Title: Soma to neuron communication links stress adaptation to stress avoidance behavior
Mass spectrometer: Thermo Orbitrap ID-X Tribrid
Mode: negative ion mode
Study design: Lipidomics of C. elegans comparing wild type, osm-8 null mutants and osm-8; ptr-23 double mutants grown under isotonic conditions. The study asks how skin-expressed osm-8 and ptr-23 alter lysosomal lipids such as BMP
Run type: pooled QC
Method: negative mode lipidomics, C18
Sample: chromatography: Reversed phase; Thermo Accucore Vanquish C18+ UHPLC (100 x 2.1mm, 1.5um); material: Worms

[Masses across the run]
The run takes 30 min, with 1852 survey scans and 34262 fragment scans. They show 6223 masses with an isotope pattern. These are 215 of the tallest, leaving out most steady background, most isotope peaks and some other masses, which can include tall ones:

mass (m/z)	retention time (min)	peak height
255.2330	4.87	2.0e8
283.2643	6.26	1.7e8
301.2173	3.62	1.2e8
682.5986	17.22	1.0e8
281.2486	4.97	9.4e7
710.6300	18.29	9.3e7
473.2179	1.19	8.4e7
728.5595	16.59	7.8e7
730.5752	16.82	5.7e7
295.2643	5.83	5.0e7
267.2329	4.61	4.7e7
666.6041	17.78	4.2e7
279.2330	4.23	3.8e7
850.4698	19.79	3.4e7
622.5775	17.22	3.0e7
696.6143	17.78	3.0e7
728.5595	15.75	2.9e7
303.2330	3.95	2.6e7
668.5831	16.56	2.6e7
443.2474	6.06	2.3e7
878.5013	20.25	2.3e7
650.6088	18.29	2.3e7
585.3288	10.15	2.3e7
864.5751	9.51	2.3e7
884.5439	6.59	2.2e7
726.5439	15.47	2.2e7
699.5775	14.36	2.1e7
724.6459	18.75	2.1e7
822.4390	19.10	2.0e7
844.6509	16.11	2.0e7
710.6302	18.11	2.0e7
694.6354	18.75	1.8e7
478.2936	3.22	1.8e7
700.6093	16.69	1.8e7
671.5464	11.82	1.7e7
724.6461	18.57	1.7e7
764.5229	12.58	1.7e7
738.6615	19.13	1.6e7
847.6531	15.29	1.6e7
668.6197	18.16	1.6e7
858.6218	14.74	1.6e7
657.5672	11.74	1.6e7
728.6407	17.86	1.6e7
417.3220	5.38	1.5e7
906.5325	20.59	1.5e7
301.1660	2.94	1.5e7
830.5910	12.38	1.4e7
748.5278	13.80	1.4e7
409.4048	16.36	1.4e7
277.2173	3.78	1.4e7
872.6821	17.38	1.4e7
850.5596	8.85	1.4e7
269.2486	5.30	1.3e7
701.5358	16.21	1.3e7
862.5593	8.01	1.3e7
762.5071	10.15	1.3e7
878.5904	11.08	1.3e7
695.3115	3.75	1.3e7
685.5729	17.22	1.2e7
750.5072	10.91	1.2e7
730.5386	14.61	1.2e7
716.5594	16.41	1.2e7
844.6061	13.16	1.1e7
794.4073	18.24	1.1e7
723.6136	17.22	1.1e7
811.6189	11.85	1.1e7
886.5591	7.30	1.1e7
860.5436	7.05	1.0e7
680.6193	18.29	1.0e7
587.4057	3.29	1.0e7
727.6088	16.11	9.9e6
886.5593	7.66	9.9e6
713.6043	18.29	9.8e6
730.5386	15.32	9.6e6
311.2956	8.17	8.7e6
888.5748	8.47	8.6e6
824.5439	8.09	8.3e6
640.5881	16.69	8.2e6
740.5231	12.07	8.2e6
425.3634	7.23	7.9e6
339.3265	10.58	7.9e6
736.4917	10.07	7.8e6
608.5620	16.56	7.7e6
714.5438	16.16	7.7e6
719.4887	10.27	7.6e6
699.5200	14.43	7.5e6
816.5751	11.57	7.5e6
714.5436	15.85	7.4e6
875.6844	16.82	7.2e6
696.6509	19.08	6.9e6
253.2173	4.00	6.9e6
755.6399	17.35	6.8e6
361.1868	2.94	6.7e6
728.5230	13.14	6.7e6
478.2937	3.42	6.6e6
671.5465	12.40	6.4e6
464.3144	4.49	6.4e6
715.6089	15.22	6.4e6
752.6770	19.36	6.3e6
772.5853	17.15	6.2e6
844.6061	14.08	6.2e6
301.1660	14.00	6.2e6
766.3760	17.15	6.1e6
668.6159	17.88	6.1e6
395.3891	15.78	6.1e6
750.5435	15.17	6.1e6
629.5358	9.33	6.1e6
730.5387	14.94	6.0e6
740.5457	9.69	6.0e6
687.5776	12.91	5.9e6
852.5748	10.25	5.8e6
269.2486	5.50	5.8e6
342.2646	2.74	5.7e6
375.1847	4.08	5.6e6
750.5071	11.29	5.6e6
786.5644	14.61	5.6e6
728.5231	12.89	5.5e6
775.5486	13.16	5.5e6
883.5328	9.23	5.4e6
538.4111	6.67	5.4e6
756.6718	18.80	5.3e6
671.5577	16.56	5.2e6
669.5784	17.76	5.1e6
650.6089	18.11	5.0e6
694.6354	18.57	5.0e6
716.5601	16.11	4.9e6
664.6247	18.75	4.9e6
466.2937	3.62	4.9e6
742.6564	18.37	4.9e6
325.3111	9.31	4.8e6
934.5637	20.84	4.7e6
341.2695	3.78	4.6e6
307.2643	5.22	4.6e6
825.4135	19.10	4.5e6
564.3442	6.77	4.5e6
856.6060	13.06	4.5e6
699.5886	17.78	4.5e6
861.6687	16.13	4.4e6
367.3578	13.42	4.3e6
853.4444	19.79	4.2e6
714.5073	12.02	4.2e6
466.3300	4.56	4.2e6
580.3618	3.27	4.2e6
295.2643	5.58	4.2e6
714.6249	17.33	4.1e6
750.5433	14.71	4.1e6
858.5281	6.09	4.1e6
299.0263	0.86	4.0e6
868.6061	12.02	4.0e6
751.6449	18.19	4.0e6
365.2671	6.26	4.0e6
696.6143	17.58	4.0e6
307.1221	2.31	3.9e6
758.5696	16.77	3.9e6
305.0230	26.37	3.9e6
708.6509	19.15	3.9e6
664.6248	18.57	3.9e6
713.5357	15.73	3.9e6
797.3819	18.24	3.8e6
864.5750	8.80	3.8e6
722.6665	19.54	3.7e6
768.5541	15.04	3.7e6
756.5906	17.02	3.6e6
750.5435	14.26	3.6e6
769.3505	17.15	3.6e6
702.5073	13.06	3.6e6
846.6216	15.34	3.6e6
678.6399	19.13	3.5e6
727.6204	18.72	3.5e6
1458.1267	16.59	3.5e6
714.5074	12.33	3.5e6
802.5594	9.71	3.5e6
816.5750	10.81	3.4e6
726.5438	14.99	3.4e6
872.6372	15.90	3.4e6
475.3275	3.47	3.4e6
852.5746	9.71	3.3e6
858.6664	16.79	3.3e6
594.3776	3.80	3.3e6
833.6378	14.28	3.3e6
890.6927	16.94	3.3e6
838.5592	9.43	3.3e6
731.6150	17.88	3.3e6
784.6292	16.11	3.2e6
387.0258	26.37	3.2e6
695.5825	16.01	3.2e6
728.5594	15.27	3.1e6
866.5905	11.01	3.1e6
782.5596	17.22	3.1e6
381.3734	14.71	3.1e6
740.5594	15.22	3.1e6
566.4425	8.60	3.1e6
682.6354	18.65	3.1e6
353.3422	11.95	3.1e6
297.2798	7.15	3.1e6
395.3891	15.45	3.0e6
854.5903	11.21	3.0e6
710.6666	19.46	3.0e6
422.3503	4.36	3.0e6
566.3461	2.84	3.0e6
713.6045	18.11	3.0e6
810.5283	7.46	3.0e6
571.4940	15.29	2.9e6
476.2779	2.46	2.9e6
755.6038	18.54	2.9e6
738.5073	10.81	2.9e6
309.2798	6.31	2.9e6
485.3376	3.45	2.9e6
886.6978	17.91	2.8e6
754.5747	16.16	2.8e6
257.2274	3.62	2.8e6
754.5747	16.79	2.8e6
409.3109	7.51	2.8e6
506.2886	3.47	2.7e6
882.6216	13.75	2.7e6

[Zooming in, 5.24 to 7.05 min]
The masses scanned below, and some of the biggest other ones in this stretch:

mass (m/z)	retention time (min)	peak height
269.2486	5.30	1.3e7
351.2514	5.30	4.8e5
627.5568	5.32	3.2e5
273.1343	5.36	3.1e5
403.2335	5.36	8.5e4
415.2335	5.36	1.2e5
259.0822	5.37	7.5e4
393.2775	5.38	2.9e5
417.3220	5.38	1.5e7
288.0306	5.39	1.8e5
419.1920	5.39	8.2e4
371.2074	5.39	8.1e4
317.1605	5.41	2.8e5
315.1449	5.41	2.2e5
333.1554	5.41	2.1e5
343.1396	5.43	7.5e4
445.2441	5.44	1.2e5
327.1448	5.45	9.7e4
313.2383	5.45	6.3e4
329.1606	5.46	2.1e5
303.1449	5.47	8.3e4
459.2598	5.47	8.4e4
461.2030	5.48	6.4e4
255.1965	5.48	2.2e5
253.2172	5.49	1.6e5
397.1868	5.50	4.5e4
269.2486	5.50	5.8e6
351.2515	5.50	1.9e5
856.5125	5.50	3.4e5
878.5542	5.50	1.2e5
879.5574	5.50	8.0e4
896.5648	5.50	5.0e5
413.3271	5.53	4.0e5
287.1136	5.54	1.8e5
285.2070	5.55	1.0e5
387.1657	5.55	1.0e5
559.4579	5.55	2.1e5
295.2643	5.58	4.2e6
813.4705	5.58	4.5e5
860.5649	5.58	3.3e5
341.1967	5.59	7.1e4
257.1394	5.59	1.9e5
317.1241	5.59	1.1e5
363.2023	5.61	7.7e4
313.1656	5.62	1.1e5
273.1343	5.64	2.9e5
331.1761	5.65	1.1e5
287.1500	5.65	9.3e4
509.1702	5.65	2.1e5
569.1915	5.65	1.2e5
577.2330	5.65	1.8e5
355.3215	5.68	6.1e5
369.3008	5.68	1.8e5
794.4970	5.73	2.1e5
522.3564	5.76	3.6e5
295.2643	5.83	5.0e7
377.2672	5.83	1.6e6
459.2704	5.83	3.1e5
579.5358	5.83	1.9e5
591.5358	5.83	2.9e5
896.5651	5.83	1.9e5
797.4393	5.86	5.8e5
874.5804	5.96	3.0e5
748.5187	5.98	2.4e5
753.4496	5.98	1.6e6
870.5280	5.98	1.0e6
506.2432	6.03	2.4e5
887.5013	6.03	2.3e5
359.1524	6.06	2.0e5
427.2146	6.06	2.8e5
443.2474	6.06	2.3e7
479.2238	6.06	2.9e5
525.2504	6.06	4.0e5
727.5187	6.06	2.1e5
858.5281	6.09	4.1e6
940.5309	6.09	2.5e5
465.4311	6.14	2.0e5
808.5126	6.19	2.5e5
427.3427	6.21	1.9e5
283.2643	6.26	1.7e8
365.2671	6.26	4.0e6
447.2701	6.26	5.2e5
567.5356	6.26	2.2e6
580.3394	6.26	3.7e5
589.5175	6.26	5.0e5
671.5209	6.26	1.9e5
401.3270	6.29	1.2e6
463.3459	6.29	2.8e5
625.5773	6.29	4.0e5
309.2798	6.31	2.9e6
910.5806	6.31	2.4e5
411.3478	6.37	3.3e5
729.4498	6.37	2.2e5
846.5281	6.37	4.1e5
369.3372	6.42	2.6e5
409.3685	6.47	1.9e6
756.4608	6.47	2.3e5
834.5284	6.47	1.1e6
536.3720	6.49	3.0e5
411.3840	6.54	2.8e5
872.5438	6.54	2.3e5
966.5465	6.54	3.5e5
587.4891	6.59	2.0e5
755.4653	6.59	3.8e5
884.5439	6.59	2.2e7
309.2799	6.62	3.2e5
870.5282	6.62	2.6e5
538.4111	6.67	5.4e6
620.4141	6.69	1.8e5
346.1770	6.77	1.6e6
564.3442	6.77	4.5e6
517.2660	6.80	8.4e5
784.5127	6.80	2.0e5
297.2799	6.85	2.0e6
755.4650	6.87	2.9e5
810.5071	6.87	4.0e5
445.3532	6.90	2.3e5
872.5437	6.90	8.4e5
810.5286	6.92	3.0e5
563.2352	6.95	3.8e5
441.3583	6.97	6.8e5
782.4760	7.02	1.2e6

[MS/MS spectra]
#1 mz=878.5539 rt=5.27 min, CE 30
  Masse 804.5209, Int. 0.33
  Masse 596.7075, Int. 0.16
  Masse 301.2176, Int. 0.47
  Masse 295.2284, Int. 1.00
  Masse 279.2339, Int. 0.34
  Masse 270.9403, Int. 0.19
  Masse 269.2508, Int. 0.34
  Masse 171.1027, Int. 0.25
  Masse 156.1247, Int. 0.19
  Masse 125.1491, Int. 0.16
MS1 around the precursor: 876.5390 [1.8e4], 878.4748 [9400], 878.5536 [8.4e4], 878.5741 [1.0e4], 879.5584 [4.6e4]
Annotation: Ion C48H81NO11P-, likely [M+CH3COO]- of C46H78NO9P; structure open. Confidence 0.91.
Peak formulas, by exact mass: m/z 301.2176 C20H29O2-; m/z 295.2284 C18H31O3-; m/z 279.2339 C18H31O2-; m/z 171.1027 C9H15O3-

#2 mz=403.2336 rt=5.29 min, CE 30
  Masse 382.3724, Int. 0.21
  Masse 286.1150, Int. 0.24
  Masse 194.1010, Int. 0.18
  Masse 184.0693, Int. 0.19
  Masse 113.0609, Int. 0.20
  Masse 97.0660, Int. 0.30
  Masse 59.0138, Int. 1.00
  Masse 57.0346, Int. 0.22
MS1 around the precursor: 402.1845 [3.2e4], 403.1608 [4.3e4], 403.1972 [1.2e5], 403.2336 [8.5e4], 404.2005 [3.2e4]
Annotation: The ion is C20H35O8-. Confidence 0.98.
Peak formulas, by exact mass: m/z 113.0609 C6H9O2-; m/z 97.0660 C6H9O-; m/z 59.0138 C2H3O2-; m/z 57.0346 C3H5O-

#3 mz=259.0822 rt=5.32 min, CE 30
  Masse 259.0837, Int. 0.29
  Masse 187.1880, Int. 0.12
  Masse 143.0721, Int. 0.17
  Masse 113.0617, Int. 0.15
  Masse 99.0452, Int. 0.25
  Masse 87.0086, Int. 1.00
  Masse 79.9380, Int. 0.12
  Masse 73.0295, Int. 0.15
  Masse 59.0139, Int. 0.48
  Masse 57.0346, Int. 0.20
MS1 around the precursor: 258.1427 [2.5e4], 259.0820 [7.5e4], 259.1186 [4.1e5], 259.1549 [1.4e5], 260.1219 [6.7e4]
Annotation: The ion is C11H15O7-. Confidence 0.99.
Peak formulas, by exact mass: m/z 259.0837 C11H15O7- (precursor); m/z 143.0721 C7H11O3- (loss of C4H4O4); m/z 113.0617 C6H9O2- (loss of C5H6O5); m/z 99.0452 C5H7O2- (loss of C6H8O5); m/z 87.0086 C3H3O3- (loss of C8H12O4); m/z 73.0295 C3H5O2- (loss of C8H10O5); m/z 59.0139 C2H3O2-; m/z 57.0346 C3H5O-

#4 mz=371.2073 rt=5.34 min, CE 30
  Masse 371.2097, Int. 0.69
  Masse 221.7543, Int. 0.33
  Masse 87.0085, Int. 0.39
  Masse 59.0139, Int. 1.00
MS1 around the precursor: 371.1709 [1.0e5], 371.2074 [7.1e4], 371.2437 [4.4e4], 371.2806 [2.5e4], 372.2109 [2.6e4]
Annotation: The ion is C19H31O7-. Confidence 0.93.
Peak formulas, by exact mass: m/z 371.2097 C19H31O7- (precursor); m/z 87.0085 C3H3O3-; m/z 59.0139 C2H3O2-

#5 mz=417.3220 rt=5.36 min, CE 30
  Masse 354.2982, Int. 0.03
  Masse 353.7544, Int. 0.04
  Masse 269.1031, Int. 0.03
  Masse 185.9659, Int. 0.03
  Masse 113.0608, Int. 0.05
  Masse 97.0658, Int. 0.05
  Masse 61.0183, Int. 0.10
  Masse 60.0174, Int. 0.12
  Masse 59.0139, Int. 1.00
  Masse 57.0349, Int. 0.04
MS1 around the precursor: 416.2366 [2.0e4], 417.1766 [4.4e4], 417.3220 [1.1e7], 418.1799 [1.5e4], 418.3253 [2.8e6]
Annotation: The ion is C23H45O6-. Confidence 0.97.
Peak formulas, by exact mass: m/z 113.0608 C6H9O2-; m/z 97.0658 C6H9O-; m/z 59.0139 C2H3O2-; m/z 57.0349 C3H5O-

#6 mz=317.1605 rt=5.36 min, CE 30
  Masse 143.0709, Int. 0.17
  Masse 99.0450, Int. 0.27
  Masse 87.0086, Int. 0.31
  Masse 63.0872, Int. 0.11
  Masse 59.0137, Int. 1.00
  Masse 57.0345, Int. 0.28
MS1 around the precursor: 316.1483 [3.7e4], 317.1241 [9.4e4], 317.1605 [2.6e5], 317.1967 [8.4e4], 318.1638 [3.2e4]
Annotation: The ion is C15H25O7-. Confidence 0.92.
Peak formulas, by exact mass: m/z 143.0709 C7H11O3- (loss of C8H14O4); m/z 99.0450 C5H7O2-; m/z 87.0086 C3H3O3-; m/z 59.0137 C2H3O2-; m/z 57.0345 C3H5O-

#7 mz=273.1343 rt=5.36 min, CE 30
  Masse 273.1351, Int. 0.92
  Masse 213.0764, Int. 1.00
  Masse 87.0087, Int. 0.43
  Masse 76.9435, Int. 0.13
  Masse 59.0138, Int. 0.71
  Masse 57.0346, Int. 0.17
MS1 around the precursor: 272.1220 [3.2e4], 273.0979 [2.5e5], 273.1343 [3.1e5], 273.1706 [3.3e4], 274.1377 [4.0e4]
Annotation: The ion is C13H21O6-. Confidence 1.00.
Peak formulas, by exact mass: m/z 273.1351 C13H21O6- (precursor); m/z 213.0764 C10H13O5- (loss of C3H8O); m/z 87.0087 C3H3O3- (loss of C10H18O3); m/z 59.0138 C2H3O2-; m/z 57.0346 C3H5O-

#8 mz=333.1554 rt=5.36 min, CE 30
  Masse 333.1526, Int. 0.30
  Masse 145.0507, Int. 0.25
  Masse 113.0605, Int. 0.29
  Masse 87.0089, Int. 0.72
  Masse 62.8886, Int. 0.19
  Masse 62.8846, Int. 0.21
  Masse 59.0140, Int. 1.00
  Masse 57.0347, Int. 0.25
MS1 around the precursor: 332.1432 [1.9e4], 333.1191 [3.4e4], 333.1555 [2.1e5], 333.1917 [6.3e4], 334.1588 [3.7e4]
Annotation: The ion is C15H25O8-. Confidence 0.94.
Peak formulas, by exact mass: m/z 333.1526 C15H25O8- (precursor); m/z 145.0507 C6H9O4- (loss of C9H16O4); m/z 113.0605 C6H9O2-; m/z 87.0089 C3H3O3-; m/z 59.0140 C2H3O2-; m/z 57.0347 C3H5O-

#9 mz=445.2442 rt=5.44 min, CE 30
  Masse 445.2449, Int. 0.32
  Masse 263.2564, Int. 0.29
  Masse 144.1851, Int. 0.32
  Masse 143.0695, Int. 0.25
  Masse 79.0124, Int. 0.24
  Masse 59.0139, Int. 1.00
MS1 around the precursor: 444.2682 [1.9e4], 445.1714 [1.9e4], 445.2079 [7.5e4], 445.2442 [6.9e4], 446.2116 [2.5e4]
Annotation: Tentative composition C22H37O9-. This scan alone may not settle the call. The spectrum may be mixed.

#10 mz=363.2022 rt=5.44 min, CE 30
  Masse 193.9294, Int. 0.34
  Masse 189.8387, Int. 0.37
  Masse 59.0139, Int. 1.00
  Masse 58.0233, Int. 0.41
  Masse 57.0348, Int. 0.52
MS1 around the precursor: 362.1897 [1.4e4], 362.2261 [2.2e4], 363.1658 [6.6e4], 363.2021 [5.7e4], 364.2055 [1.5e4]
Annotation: Tentative composition C17H31O8-. Confidence 0.72. The spectrum may be mixed.
Peak formulas, by exact mass: m/z 59.0139 C2H3O2-; m/z 57.0348 C3H5O-

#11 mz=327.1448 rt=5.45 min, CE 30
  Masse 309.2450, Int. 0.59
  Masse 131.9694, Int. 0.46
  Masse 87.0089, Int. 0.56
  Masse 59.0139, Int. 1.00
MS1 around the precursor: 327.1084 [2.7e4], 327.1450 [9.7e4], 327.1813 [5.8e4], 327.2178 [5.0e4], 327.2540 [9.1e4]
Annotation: Tentative composition C16H23O7-. Confidence 0.72. The spectrum may be mixed.
Peak formulas, by exact mass: m/z 131.9694 C3O6-•; m/z 87.0089 C3H3O3-; m/z 59.0139 C2H3O2-

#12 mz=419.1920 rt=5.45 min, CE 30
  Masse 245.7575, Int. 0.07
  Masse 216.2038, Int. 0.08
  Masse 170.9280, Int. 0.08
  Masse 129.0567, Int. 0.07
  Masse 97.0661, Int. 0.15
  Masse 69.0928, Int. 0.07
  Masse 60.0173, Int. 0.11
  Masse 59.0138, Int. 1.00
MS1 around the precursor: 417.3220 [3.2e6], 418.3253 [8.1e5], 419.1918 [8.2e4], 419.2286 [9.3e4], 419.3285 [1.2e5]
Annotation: The ion is C19H31O10-. This scan alone may not settle the call. Confidence 0.95. The spectrum may be mixed.
Peak formulas, by exact mass: m/z 129.0567 C6H9O3-; m/z 97.0661 C6H9O-; m/z 59.0138 C2H3O2-

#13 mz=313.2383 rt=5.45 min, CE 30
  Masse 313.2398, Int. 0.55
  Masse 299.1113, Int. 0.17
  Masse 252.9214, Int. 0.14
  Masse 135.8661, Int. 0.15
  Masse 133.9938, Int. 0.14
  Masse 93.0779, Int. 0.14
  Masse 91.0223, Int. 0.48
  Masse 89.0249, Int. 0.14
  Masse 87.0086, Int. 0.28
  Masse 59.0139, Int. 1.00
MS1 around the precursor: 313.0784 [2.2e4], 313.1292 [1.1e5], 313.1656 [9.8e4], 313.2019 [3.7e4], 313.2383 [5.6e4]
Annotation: The ion is C18H33O4-. This scan alone may not settle the call. Confidence 0.90. The spectrum may be mixed.
Peak formulas, by exact mass: m/z 313.2398 C18H33O4- (precursor); m/z 89.0249 C3H5O3-; m/z 87.0086 C3H3O3-; m/z 59.0139 C2H3O2-

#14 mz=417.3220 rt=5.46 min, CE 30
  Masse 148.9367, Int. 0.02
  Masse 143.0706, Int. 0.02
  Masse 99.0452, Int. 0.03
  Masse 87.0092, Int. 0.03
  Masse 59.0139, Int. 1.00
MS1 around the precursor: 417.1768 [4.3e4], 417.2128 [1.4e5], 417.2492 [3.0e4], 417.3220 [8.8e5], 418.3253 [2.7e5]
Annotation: The ion is C23H45O6-. Confidence 0.91.
Peak formulas, by exact mass: m/z 59.0139 C2H3O2-

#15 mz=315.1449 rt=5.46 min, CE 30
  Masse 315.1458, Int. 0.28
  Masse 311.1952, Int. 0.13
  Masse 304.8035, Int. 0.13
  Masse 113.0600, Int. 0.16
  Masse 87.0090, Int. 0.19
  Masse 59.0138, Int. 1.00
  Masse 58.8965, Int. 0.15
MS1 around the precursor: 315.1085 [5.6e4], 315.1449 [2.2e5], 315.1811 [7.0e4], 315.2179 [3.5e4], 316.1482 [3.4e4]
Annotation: Tentative composition C15H23O7-. This scan alone may not settle the call. Confidence 0.90.
Peak formulas, by exact mass: m/z 315.1458 C15H23O7- (precursor); m/z 113.0600 C6H9O2-; m/z 87.0090 C3H3O3-; m/z 59.0138 C2H3O2-

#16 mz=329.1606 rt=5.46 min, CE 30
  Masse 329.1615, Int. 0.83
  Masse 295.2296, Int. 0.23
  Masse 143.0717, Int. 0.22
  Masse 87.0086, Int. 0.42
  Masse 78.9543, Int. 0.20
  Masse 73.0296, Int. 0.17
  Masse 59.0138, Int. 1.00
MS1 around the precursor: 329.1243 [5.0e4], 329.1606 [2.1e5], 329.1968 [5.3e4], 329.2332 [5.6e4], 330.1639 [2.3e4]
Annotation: Tentative composition C16H25O7-. This scan alone may not settle the call. Confidence 0.86.
Peak formulas, by exact mass: m/z 329.1615 C16H25O7- (precursor); m/z 143.0717 C7H11O3- (loss of C9H14O4); m/z 87.0086 C3H3O3-; m/z 73.0296 C3H5O2-; m/z 59.0138 C2H3O2-

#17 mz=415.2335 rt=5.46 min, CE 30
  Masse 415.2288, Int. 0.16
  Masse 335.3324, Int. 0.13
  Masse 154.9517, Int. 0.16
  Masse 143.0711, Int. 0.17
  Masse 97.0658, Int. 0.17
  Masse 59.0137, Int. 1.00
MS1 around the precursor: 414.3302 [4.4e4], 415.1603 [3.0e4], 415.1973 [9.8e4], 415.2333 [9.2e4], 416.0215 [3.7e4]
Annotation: Tentative composition C21H35O8-. Confidence 0.77. The spectrum may be mixed.
Peak formulas, by exact mass: m/z 143.0711 C7H11O3-; m/z 97.0658 C6H9O-; m/z 59.0137 C2H3O2-

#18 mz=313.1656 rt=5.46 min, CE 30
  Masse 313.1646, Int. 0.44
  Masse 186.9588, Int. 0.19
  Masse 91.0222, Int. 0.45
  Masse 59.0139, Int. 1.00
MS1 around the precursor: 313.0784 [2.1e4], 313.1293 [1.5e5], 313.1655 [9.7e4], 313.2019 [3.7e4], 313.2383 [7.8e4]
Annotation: Tentative composition C16H25O6-. This scan alone may not settle the call. Confidence 0.87. The spectrum may be mixed.
Peak formulas, by exact mass: m/z 313.1646 C16H25O6- (precursor); m/z 59.0139 C2H3O2-

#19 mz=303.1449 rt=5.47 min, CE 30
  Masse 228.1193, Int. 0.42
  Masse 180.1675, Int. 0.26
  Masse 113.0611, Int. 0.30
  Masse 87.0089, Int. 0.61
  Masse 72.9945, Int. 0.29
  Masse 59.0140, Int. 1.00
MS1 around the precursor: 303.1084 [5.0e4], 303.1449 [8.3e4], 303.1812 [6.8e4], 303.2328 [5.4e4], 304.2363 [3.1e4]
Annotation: Tentative composition C14H23O7-. Confidence 0.57. The spectrum may be mixed.
Peak formulas, by exact mass: m/z 113.0611 C6H9O2- (loss of C8H14O5); m/z 87.0089 C3H3O3-; m/z 59.0140 C2H3O2-

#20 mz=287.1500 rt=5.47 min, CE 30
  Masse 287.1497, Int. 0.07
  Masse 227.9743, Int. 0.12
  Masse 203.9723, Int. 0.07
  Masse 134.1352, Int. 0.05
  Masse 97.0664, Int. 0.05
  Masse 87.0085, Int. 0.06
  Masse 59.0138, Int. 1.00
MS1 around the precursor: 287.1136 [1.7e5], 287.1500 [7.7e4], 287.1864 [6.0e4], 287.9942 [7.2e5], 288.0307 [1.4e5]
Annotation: Tentative composition C14H23O6-. Confidence 0.57. The spectrum may be mixed.
Peak formulas, by exact mass: m/z 287.1497 C14H23O6- (precursor); m/z 97.0664 C6H9O- (loss of C8H14O5); m/z 87.0085 C3H3O3-; m/z 59.0138 C2H3O2-

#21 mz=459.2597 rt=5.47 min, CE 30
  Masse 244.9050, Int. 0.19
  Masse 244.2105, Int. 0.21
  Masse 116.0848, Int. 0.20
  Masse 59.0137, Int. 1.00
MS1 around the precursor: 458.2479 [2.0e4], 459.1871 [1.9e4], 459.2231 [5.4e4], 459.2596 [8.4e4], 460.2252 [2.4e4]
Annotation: Tentative composition C23H39O9-. This scan alone may not settle the call. Confidence 0.86. The spectrum may be mixed.
Peak formulas, by exact mass: m/z 59.0137 C2H3O2-

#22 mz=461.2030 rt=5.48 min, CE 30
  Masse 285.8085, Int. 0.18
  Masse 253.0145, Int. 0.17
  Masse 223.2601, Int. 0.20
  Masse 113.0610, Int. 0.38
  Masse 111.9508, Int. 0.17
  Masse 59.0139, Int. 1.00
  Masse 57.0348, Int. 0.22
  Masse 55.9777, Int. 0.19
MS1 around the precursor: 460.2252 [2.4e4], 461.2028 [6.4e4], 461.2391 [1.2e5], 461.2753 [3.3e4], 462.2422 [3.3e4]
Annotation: The ion is C21H33O11-. Confidence 0.92.
Peak formulas, by exact mass: m/z 113.0610 C6H9O2-; m/z 59.0139 C2H3O2-; m/z 57.0348 C3H5O-

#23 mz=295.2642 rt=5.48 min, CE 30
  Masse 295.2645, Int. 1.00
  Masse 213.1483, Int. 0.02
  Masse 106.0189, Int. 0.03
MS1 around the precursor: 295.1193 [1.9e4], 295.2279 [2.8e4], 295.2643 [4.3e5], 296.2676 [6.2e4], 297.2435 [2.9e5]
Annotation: Tentative composition C19H35O2-. This scan alone may not settle the call.

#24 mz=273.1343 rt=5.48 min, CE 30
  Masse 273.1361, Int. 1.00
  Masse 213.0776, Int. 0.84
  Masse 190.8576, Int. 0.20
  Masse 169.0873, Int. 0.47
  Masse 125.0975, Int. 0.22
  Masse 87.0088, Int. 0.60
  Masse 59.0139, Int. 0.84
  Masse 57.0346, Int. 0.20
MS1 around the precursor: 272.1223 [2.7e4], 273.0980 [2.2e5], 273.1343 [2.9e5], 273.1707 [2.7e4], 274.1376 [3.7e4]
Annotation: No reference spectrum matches. Formula: undetermined.

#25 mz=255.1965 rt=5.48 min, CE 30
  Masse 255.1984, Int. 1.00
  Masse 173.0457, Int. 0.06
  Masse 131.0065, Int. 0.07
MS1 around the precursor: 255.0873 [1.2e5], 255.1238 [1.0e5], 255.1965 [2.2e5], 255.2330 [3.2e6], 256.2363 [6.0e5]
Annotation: The ion is C15H27O3-. This scan alone may not settle the call. The spectrum may be mixed.

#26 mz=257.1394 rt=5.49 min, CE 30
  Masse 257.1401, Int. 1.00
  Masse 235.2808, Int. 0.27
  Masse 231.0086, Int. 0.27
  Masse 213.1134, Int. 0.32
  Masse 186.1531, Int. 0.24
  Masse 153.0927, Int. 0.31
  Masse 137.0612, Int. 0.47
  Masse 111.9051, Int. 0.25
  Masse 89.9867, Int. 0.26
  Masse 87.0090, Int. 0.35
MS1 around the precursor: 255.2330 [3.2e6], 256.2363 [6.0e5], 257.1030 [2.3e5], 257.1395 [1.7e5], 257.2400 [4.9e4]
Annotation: Tentative composition C13H21O5-. Confidence 0.76. The spectrum may be mixed.
Peak formulas, by exact mass: m/z 257.1401 C13H21O5- (precursor); m/z 213.1134 C11H17O4- (loss of C2H4O); m/z 153.0927 C9H13O2- (loss of C4H8O3); m/z 137.0612 C8H9O2- (loss of C5H12O3); m/z 87.0090 C3H3O3- (loss of C10H18O2)

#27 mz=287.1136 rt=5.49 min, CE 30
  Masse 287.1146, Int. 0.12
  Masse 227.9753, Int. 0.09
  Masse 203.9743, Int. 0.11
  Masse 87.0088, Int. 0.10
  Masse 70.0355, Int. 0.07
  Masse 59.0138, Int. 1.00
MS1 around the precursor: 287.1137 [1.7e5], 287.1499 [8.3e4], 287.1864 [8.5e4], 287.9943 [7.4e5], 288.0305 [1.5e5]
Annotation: Tentative composition C13H19O7-. Confidence 0.56. The spectrum may be mixed.
Peak formulas, by exact mass: m/z 287.1146 C13H19O7- (precursor); m/z 87.0088 C3H3O3-; m/z 59.0138 C2H3O2-

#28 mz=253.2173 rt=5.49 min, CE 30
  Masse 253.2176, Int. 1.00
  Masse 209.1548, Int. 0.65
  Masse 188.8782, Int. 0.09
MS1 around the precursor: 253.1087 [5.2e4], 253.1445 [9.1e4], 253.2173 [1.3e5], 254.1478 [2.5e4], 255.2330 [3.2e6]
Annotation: The ion is C16H29O2-. This scan alone may not settle the call. Confidence 0.93. The spectrum may be mixed.
Peak formulas, by exact mass: m/z 253.2176 C16H29O2- (precursor); m/z 209.1548 C13H21O2- (loss of C3H8)

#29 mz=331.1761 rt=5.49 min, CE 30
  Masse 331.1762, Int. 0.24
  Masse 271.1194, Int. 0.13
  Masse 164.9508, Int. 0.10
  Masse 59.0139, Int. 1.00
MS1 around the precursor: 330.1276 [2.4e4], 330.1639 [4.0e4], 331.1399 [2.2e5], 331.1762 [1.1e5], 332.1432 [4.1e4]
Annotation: Tentative composition C16H27O7-. Confidence 0.89. The spectrum may be mixed.
Peak formulas, by exact mass: m/z 331.1762 C16H27O7- (precursor); m/z 271.1194 C13H19O6- (loss of C3H8O); m/z 59.0139 C2H3O2-

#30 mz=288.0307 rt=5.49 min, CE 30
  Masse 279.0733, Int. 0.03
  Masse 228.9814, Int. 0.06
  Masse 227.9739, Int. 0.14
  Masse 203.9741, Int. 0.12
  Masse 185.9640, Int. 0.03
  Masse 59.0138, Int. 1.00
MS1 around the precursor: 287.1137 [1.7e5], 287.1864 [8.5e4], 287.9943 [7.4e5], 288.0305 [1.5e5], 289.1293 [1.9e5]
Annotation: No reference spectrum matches. Tentative formulas, best first: C11H12Cl2N3O2-, score 0.85. If right, neutral C11H13Cl2N3O2, [M-H]-. Under C11H12Cl2N3O2-: fragments: 227.9739 C8H4Cl2N3O-, 203.9741 C6H4Cl2N3O-, 59.0138 C2H3O2-. The spectrum may be mixed.

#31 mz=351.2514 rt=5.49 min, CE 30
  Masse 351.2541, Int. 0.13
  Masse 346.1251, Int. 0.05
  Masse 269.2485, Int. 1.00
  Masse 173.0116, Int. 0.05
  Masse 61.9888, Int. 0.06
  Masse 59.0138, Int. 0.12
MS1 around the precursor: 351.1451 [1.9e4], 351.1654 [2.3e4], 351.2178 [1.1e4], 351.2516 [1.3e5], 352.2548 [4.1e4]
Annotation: Tentative composition C19H36NaO4-. This ion alone may not settle the call. Confidence 0.83.
Peak formulas, by exact mass: m/z 351.2541 C19H36NaO4- (precursor); m/z 269.2485 C17H33O2- (loss of C2H3NaO2); m/z 59.0138 C2H3O2-

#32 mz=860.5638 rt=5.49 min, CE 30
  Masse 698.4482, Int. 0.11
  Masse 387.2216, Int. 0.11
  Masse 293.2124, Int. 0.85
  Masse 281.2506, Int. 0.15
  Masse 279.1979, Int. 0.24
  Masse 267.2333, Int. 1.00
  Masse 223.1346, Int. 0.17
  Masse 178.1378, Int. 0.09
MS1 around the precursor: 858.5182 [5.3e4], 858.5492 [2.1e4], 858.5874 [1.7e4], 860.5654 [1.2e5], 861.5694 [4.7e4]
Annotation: Tentatively the lipid PC 36:3;O2 (C44H82NO10P, [M+HCOO]-). Confidence 0.56.
Peak formulas, by exact mass: m/z 293.2124 C18H29O3-; m/z 267.2333 C17H31O2-; m/z 223.1346 C13H19O3-

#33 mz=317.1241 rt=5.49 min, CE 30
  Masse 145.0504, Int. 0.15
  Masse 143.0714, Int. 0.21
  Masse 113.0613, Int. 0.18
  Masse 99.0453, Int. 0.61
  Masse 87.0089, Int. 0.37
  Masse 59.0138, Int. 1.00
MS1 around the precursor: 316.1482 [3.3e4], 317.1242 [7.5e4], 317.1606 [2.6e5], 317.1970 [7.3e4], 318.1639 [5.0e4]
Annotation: The ion is C14H21O8-. This scan alone may not settle the call. Confidence 0.97. The spectrum may be mixed.
Peak formulas, by exact mass: m/z 145.0504 C6H9O4- (loss of C8H12O4); m/z 143.0714 C7H11O3- (loss of C7H10O5); m/z 113.0613 C6H9O2-; m/z 99.0453 C5H7O2-; m/z 87.0089 C3H3O3-; m/z 59.0138 C2H3O2-

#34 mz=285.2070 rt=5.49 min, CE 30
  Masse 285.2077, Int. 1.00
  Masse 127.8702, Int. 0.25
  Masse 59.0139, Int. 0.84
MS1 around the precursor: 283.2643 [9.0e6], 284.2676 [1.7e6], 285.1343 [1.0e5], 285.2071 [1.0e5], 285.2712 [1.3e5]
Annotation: The ion is C16H29O4-. This scan alone may not settle the call. Confidence 0.97. The spectrum may be mixed.
Peak formulas, by exact mass: m/z 285.2077 C16H29O4- (precursor); m/z 59.0139 C2H3O2-

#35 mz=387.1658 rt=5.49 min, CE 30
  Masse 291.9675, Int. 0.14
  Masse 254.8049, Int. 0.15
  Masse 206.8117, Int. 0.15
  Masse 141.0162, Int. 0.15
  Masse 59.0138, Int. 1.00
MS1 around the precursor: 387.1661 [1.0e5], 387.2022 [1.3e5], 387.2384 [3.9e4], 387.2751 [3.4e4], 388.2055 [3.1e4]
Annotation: Tentative composition C18H27O9-. Confidence 0.64. The spectrum may be mixed.
Peak formulas, by exact mass: m/z 59.0138 C2H3O2-

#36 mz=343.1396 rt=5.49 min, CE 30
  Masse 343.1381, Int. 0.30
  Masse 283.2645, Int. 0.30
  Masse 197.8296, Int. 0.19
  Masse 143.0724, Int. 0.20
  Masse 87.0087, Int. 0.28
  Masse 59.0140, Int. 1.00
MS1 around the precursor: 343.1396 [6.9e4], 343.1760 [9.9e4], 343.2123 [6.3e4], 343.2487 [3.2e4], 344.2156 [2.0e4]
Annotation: Tentative composition C16H23O8-. Confidence 0.80. The spectrum may be mixed.
Peak formulas, by exact mass: m/z 343.1381 C16H23O8- (precursor); m/z 87.0087 C3H3O3-; m/z 59.0140 C2H3O2-

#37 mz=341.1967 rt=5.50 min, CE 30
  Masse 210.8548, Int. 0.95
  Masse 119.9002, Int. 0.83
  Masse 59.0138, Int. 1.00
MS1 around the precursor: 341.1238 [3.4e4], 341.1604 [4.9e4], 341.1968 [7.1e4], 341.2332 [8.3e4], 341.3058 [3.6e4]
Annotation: Tentative composition C18H29O6-. The spectrum may be mixed.

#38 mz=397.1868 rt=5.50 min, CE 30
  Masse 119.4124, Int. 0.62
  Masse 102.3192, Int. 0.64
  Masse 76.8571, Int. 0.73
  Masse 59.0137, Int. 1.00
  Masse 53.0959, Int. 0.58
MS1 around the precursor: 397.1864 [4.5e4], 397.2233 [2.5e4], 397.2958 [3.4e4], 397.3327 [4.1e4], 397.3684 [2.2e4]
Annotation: The ion is C20H29O8-. This ion alone may not settle the call. Much of the strong signal is not assigned to this ion. The spectrum may be mixed.

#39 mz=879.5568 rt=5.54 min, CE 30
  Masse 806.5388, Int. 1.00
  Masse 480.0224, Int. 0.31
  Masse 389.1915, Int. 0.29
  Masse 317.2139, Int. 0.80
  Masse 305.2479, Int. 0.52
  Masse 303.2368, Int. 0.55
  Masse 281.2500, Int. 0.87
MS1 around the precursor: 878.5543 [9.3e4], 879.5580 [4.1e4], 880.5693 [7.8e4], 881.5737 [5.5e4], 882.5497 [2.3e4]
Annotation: Tentative composition C48H81NO11P-. The selected precursor is its M+1 isotope peak.

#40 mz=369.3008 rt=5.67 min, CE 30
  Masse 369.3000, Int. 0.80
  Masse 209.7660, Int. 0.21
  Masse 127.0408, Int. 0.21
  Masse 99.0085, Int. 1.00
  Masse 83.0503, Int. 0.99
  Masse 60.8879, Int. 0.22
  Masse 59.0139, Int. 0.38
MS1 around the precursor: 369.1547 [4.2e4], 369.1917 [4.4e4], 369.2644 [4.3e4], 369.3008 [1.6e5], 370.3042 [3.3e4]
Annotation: Ion C22H41O4-, likely [M-H]- of C22H42O4; structure open. Confidence 0.95.
Structure candidates for C22H42O4 [M-H]-, most likely first: 4-octadecoxy-4-oxobutanoic acid, CCCCCCCCCCCCCCCCCCOC(=O)CCC(=O)O 0.12; 4-(16-methylheptadecoxy)-4-oxobutanoic acid, CC(C)CCCCCCCCCCCCCCCOC(=O)CCC(=O)O 0.04; Di(2-ethylhexyl) adipate, CCCCC(CC)COC(=O)CCCCC(=O)OCC(CC)CCCC 0.03; none of these 0.81
Peak formulas, by exact mass: m/z 369.3000 C22H41O4- (precursor); m/z 127.0408 C6H7O3-; m/z 99.0085 C4H3O3-; m/z 83.0503 C5H7O-; m/z 59.0139 C2H3O2-

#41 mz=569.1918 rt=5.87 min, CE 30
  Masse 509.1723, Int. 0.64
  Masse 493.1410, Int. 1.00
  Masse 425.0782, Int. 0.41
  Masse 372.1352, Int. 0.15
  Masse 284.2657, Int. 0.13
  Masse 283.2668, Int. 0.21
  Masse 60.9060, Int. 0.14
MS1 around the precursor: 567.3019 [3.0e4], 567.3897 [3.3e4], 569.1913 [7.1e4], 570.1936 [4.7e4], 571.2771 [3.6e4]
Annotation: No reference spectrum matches. Formula: undetermined. Mass differences fit C2H4O2 to 509.1723.

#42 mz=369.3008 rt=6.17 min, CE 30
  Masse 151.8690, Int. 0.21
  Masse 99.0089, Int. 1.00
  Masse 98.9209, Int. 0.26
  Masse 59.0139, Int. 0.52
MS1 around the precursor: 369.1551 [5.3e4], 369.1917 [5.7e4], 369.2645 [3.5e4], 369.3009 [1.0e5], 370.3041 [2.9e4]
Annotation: Tentative composition C22H41O4-. Confidence 0.85. The spectrum may be mixed.
Peak formulas, by exact mass: m/z 99.0089 C4H3O3-; m/z 59.0139 C2H3O2-

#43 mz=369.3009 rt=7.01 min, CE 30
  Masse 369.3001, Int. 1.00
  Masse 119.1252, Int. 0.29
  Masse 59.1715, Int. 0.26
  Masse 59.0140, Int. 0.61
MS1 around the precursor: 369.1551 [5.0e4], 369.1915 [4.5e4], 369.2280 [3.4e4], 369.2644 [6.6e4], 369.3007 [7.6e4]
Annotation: The ion is C22H41O4-. Confidence 0.98. The spectrum may be mixed.
Peak formulas, by exact mass: m/z 369.3001 C22H41O4- (precursor); m/z 59.0140 C2H3O2-

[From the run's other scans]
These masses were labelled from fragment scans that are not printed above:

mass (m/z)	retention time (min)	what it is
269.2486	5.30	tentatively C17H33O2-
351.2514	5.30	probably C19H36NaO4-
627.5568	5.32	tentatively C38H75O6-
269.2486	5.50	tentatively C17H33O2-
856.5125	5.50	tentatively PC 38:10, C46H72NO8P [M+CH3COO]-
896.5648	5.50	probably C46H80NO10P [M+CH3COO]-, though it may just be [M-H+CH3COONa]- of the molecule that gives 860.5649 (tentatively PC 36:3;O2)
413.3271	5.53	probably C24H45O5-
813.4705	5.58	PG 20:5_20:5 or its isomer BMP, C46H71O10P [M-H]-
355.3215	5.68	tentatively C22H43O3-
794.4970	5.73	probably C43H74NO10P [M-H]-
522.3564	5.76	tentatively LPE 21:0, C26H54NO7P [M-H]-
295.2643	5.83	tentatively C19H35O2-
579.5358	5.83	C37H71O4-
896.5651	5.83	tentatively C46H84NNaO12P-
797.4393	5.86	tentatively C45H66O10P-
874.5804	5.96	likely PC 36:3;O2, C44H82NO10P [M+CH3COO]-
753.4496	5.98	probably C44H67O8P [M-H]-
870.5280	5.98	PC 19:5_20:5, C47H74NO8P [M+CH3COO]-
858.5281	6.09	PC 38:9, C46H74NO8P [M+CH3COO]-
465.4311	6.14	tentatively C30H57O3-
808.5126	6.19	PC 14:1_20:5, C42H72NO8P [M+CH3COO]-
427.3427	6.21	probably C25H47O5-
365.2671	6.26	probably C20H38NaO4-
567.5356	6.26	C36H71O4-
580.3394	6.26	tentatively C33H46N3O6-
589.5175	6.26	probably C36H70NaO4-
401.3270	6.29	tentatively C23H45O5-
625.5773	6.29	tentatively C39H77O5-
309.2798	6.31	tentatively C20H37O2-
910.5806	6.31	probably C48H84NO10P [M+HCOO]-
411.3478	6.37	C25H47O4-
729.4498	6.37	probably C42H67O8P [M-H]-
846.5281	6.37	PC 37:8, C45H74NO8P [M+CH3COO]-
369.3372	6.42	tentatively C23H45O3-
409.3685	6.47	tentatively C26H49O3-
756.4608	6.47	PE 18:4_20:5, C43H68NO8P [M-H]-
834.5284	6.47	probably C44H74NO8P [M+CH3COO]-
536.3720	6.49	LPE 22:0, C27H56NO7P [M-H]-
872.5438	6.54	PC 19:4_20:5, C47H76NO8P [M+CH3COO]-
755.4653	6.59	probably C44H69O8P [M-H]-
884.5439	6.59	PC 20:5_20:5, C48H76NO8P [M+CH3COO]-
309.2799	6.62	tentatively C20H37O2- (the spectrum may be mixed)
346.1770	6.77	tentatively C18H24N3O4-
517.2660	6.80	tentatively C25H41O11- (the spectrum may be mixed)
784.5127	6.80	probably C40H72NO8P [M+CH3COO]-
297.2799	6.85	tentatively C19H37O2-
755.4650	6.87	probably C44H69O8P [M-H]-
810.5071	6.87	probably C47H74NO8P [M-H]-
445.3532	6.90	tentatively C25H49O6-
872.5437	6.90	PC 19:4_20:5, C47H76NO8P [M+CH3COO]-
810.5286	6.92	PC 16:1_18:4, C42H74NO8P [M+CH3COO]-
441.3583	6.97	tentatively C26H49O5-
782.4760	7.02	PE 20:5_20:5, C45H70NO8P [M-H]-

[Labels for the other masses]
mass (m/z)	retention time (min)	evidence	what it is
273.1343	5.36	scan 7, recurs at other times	C13H21O6- (perhaps background, or a peak's tail)
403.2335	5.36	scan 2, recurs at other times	C20H35O8- (perhaps background, or a peak's tail)
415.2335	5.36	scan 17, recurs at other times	tentatively C21H35O8- (the spectrum may be mixed) (perhaps background, or a peak's tail)
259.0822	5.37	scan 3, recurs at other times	C11H15O7- (perhaps background, or a peak's tail)
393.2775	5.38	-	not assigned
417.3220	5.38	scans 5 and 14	C23H45O6-
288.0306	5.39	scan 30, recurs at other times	not assigned (perhaps background, or a peak's tail)
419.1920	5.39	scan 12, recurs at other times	probably C19H31O10- (the spectrum may be mixed) (perhaps background, or a peak's tail)
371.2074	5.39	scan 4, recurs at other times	C19H31O7- (perhaps background, or a peak's tail)
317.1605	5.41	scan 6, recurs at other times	C15H25O7- (perhaps background, or a peak's tail)
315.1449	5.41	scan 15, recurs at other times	tentatively C15H23O7- (perhaps background, or a peak's tail)
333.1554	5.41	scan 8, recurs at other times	C15H25O8- (perhaps background, or a peak's tail)
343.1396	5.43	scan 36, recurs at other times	tentatively C16H23O8- (the spectrum may be mixed) (perhaps background, or a peak's tail)
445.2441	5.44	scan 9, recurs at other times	tentatively C22H37O9- (the spectrum may be mixed) (perhaps background, or a peak's tail)
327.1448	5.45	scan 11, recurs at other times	tentatively C16H23O7- (the spectrum may be mixed) (perhaps background, or a peak's tail)
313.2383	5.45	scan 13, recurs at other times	probably C18H33O4- (the spectrum may be mixed) (perhaps background, or a peak's tail)
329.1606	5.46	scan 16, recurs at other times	tentatively C16H25O7- (perhaps background, or a peak's tail)
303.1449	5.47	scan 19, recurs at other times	tentatively C14H23O7- (the spectrum may be mixed) (perhaps background, or a peak's tail)
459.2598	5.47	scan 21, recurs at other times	tentatively C23H39O9- (the spectrum may be mixed) (perhaps background, or a peak's tail)
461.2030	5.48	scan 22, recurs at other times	C21H33O11- (perhaps background, or a peak's tail)
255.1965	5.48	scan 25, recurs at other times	probably C15H27O3- (the spectrum may be mixed) (perhaps background, or a peak's tail)
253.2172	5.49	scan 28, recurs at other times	probably C16H29O2- (the spectrum may be mixed) (perhaps background, or a peak's tail)
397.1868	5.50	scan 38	probably C20H29O8- (the spectrum may be mixed)
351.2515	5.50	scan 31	tentatively C19H36NaO4-
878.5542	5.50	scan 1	probably C46H78NO9P [M+CH3COO]-
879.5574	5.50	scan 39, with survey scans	probably an isotope peak of 878.5542
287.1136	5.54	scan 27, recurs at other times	tentatively C13H19O7- (the spectrum may be mixed) (perhaps background, or a peak's tail)
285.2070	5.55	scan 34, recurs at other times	probably C16H29O4- (the spectrum may be mixed) (perhaps background, or a peak's tail)
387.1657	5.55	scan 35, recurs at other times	tentatively C18H27O9- (the spectrum may be mixed) (perhaps background, or a peak's tail)
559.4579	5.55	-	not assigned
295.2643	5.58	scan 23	tentatively C19H35O2-
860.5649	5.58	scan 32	tentatively PC 36:3;O2, C44H82NO10P [M+HCOO]-
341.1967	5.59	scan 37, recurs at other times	tentatively C18H29O6- (the spectrum may be mixed) (perhaps background, or a peak's tail)
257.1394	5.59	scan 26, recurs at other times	tentatively C13H21O5- (the spectrum may be mixed) (perhaps background, or a peak's tail)
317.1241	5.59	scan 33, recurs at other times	probably C14H21O8- (the spectrum may be mixed) (perhaps background, or a peak's tail)
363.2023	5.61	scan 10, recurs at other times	tentatively C17H31O8- (the spectrum may be mixed) (perhaps background, or a peak's tail)
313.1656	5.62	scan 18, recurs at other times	tentatively C16H25O6- (the spectrum may be mixed) (perhaps background, or a peak's tail)
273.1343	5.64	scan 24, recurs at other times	not assigned (perhaps background, or a peak's tail)
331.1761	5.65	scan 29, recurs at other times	tentatively C16H27O7- (the spectrum may be mixed) (perhaps background, or a peak's tail)
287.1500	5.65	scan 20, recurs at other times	tentatively C14H23O6- (the spectrum may be mixed) (perhaps background, or a peak's tail)
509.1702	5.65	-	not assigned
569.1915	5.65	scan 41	not assigned
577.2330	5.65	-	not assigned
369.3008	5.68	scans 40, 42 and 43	probably C22H42O4 [M-H]-
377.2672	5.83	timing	probably [M-H+CH3COONa]- of the molecule that gives 295.2643 (tentatively C19H36O2)
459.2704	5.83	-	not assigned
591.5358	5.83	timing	probably [2M-H]- of the molecule that gives 295.2643 (tentatively C19H36O2)
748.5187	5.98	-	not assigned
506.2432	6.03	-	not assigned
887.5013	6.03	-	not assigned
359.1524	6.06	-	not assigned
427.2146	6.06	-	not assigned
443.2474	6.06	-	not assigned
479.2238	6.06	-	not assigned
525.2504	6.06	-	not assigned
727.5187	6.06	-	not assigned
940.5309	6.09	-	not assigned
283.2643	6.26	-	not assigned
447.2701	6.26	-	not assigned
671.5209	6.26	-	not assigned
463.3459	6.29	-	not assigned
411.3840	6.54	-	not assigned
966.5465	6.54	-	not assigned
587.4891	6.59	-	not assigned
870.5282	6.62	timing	probably [M+HCOO]- of the molecule that gives 884.5439 (PC 20:5_20:5)
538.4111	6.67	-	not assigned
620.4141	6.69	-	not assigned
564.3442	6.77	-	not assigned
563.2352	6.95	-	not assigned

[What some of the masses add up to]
- At 5.83 min, 3 masses probably come from one molecule, C19H36O2: 295.2643 [M-H]-, 377.2672 [M-H+CH3COONa]- and 591.5358 [2M-H]-.
- At 6.59 min, 2 masses probably come from one molecule, PC 20:5_20:5 (C48H76NO8P): 884.5439 [M+CH3COO]- and 870.5282 [M+HCOO]-.